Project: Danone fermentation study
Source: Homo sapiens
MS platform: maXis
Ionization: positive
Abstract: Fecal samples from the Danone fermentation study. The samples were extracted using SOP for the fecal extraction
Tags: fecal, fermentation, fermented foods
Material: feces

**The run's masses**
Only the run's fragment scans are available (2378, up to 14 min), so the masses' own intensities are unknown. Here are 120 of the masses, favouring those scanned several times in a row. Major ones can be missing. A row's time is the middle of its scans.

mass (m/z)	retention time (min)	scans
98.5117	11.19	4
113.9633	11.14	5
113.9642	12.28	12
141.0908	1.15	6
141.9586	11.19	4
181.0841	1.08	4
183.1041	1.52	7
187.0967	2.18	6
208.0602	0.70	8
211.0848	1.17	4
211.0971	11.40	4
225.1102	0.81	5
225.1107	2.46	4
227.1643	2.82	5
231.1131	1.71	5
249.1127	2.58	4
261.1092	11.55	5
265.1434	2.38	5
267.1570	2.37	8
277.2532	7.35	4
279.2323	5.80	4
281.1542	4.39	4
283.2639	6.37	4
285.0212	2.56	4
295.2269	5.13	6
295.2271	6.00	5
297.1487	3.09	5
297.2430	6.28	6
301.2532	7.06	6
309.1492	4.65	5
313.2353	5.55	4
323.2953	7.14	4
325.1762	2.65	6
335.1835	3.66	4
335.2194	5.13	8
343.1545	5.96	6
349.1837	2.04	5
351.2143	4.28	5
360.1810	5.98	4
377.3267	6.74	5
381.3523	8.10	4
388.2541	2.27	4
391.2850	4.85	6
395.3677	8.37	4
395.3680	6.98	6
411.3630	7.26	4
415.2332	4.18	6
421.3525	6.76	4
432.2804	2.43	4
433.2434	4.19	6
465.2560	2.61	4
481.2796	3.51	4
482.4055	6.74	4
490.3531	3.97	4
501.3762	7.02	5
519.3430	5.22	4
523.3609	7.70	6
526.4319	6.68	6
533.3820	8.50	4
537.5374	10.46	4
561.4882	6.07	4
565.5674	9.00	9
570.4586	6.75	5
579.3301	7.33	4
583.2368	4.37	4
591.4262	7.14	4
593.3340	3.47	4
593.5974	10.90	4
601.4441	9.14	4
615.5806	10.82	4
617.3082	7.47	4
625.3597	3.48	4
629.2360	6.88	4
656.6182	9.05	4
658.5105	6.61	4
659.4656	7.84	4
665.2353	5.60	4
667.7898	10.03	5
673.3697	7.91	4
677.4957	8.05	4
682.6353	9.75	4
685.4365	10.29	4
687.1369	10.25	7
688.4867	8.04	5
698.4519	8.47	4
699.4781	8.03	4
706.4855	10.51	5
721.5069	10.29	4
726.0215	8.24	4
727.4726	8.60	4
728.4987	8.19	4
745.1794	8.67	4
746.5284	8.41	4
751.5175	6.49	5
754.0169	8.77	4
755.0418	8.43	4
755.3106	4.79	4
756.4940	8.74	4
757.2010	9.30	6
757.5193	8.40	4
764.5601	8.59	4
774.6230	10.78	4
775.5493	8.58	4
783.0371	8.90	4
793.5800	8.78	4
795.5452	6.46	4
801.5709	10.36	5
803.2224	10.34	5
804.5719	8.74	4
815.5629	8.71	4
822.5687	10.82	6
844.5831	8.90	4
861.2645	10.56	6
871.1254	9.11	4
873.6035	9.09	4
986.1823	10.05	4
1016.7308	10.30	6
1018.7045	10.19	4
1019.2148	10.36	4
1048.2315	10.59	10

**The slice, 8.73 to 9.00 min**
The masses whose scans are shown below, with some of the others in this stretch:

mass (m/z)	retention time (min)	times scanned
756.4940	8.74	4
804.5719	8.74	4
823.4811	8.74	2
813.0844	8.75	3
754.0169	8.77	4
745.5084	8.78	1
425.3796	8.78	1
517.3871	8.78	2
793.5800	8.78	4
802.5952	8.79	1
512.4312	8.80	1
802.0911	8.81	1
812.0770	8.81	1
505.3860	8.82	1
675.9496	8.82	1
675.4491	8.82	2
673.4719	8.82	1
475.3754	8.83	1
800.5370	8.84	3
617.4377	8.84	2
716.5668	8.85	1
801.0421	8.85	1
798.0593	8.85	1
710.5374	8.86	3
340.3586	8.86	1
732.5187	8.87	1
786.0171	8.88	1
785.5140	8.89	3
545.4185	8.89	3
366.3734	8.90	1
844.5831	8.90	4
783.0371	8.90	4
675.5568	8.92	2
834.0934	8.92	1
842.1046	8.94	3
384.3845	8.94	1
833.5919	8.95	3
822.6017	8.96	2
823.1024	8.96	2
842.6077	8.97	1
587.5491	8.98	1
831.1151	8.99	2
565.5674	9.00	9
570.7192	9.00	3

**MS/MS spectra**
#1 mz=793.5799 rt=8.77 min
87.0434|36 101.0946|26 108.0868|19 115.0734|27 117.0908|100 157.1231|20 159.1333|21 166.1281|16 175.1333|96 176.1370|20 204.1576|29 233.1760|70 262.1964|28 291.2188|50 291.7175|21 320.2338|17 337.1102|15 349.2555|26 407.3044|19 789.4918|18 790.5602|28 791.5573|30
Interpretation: Small ions: 117.0908 C6H13O2+, 87.0434 C4H7O2+.

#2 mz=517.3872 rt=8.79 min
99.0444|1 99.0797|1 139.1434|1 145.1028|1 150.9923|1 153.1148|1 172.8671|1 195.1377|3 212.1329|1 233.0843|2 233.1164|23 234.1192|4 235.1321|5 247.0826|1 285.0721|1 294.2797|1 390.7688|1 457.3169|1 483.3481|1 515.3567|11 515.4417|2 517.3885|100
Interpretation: C30H54NaO5+; most likely C30H54O5 as [M+Na]+. No structure assigned. A better scan would help confirm this.

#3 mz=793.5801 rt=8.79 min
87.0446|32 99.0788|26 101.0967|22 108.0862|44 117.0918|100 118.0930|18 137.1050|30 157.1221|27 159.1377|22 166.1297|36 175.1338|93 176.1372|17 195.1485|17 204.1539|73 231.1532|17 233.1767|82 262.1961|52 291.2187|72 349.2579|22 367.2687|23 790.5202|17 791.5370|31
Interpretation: Small ions: 159.1377 C9H19O2+, 157.1221 C9H17O2+, 101.0967 C6H13O+, 87.0446 C4H7O2+.

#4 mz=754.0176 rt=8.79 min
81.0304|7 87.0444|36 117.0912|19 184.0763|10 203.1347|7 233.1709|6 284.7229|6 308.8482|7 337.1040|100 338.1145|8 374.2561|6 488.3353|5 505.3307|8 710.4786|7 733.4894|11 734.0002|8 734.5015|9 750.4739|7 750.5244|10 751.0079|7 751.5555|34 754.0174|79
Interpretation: Small ions: 117.0912 C6H13O2+, 87.0444 C4H7O2+.

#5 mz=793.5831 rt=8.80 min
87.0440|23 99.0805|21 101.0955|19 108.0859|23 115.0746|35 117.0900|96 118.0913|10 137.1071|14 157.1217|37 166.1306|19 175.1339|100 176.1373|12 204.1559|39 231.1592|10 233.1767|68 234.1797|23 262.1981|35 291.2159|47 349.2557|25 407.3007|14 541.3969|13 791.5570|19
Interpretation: Small ions: 137.1071 C8H13N2+, 99.0805 C6H11O+, 87.0440 C4H7O2+.

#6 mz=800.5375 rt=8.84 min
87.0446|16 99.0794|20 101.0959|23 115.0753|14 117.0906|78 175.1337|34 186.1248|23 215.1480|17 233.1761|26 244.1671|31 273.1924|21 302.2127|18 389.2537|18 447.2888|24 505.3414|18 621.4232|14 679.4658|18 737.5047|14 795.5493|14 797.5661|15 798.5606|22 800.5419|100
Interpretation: Small ions: 117.0906 C6H13O2+, 115.0753 C6H11O2+, 101.0959 C6H13O+, 87.0446 C4H7O2+.

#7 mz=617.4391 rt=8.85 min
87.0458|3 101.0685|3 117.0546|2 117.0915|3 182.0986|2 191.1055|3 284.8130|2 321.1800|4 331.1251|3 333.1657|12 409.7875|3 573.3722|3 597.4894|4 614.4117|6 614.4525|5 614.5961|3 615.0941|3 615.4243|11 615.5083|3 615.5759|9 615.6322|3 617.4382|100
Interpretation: Ion formula probably C35H62NaO7+. A better scan would help confirm this.

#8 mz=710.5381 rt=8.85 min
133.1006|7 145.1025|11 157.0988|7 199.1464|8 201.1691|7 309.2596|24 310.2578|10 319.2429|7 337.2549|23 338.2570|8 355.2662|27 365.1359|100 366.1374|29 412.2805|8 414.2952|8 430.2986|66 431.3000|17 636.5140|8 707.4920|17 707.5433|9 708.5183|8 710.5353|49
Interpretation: Ion formula C44H72NO6+; adduct and structure open. A better scan would help confirm this.

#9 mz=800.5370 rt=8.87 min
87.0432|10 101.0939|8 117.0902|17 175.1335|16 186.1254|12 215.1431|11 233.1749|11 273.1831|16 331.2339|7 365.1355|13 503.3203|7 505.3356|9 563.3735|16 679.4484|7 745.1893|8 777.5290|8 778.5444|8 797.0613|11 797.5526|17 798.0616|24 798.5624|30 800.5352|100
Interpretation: Not annotated.

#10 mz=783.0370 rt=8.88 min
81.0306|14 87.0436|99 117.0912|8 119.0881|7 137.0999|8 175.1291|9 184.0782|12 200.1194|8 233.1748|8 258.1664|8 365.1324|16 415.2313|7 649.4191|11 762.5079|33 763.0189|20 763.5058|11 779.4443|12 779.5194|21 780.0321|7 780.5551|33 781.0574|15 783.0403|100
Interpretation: Small ions: 117.0912 C6H13O2+, 87.0436 C4H7O2+.

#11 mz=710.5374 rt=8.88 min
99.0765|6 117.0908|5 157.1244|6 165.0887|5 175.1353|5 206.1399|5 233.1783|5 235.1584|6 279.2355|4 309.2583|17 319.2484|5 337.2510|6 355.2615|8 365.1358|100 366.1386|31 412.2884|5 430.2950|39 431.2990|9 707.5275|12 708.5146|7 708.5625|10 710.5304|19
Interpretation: Ion formula C44H72NO6+; adduct and structure open. A better scan would help confirm this.

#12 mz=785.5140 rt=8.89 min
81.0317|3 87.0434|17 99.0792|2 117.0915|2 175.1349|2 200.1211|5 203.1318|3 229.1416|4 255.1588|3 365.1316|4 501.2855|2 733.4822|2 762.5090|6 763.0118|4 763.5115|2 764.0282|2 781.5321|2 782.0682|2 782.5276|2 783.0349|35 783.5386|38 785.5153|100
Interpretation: Small ions: 117.0915 C6H13O2+, 87.0434 C4H7O2+.

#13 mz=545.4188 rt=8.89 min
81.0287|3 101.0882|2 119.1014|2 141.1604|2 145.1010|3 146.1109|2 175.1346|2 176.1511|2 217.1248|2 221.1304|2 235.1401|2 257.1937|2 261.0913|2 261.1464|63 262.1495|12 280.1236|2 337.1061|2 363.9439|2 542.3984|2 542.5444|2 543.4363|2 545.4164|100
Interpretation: Ion formula probably C34H57O5+. A better scan would help confirm this.

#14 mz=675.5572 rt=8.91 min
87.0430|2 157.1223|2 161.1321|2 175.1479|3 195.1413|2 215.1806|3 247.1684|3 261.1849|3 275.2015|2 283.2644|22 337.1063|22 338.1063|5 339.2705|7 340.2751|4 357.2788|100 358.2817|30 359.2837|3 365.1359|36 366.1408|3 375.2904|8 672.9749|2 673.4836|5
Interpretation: Assigned product ions: 375.2904 C24H39O3+, 357.2788 C24H37O2+. Ion formula probably C42H75O6+.

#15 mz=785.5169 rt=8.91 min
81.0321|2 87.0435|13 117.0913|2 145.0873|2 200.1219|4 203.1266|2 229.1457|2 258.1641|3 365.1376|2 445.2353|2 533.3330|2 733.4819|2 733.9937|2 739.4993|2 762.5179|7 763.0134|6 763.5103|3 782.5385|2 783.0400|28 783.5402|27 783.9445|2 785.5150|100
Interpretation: Small ions: 117.0913 C6H13O2+, 87.0435 C4H7O2+.

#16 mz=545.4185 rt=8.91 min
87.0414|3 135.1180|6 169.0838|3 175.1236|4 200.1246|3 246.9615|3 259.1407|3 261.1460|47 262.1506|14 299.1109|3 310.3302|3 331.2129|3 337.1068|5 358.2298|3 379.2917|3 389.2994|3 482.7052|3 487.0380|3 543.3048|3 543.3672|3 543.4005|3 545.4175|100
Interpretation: Ion formula probably C34H57O5+. A better scan would help confirm this.

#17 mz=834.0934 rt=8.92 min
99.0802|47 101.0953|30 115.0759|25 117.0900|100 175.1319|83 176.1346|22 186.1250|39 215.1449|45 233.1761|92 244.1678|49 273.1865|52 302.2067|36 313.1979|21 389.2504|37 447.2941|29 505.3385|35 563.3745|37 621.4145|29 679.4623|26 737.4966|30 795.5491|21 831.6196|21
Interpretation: Small ions: 115.0759 C6H11O2+, 99.0802 C6H11O+.

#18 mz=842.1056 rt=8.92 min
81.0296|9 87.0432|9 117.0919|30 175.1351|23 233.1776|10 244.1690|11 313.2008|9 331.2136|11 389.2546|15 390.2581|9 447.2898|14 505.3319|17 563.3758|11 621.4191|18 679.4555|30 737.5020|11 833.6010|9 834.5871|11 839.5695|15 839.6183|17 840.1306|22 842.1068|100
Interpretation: Small ions: 87.0432 C4H7O2+.

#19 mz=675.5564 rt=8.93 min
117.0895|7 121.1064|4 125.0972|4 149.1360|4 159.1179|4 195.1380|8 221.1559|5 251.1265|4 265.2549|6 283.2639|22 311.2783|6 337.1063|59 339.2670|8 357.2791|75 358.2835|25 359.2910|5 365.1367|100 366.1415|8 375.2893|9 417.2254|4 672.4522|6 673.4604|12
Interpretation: Fragments: 357.2791 C24H37O2+, 283.2639 C18H35O2+. C42H75O6+; most likely C42H74O6 as [M+H]+. No structure assigned.

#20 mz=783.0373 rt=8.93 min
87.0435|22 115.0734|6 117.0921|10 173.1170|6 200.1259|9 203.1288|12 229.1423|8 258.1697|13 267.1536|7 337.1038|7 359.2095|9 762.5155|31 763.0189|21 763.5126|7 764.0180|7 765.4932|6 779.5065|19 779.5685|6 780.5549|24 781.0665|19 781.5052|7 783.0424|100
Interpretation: Small ions: 173.1170 C9H17O3+, 87.0435 C4H7O2+.

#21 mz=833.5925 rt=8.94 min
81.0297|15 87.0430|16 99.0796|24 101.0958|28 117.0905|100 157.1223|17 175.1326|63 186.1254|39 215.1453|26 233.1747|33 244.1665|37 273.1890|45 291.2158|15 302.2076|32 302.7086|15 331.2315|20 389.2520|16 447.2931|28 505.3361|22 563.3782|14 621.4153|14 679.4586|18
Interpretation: Small ions: 157.1223 C9H17O2+, 101.0958 C6H13O+.

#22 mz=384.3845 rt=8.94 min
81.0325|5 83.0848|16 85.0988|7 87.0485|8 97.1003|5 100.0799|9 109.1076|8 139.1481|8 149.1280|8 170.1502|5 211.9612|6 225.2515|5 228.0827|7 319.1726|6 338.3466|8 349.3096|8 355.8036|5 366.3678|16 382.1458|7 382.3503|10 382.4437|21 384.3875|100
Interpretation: Small ions: 149.1280 C6H17N2O2+, 139.1481 C10H19+, 83.0848 C6H11+.

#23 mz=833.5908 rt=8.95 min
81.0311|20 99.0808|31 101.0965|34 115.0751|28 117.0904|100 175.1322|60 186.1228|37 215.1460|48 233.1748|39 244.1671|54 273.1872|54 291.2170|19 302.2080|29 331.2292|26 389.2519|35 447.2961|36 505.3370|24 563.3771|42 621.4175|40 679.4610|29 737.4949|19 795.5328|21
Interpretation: Small ions: 115.0751 C6H11O2+, 101.0965 C6H13O+, 99.0808 C6H11O+.

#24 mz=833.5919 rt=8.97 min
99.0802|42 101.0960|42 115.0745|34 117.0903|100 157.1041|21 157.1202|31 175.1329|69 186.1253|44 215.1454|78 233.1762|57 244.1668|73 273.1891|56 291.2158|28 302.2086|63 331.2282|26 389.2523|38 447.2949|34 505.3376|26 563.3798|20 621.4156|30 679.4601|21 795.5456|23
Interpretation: Small ions: 101.0960 C6H13O+, 99.0802 C6H11O+.

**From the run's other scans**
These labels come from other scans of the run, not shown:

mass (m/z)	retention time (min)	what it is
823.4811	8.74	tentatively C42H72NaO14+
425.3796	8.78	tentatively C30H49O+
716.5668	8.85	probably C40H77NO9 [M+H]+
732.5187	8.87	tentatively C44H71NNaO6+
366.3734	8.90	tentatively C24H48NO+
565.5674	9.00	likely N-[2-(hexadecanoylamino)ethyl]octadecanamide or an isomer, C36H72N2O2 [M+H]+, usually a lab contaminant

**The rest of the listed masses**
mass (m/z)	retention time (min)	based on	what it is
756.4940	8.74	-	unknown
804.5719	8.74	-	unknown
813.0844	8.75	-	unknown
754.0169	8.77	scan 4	unknown
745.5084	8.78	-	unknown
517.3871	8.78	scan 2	probably C30H54O5 [M+Na]+
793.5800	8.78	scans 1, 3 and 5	unknown
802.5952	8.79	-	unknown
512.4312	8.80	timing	probably [M+NH4]+ of the molecule that gives 517.3871 (C30H54O5)
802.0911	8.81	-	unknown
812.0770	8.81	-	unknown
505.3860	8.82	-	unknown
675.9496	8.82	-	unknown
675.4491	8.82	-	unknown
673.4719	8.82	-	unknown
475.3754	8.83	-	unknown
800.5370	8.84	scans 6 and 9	unknown
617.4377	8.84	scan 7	tentatively C35H62NaO7+
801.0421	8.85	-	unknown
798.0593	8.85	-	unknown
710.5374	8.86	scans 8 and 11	probably C44H72NO6+
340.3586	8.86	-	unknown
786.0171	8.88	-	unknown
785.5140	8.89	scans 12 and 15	unknown
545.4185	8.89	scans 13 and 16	tentatively C34H57O5+
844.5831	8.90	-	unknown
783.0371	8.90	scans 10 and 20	unknown
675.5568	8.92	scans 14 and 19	probably C42H74O6 [M+H]+
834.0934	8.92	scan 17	unknown
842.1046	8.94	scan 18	unknown
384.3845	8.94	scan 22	unknown
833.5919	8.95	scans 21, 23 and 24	unknown
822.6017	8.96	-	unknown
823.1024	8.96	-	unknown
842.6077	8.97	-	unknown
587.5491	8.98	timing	probably [M+Na]+ of the molecule that gives 565.5674 (likely N-[2-(hexadecanoylamino)ethyl]octadecanamide or an isomer), usually a lab contaminant
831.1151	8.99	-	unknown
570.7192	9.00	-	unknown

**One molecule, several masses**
- At 8.78 min, 2 masses probably come from one molecule, C30H54O5: 517.3871 [M+Na]+ and 512.4312 [M+NH4]+.
- At 9.00 min, 2 masses probably come from one molecule, likely N-[2-(hexadecanoylamino)ethyl]octadecanamide or an isomer (C36H72N2O2), usually a lab contaminant: 565.5674 [M+H]+ and 587.5491 [M+Na]+.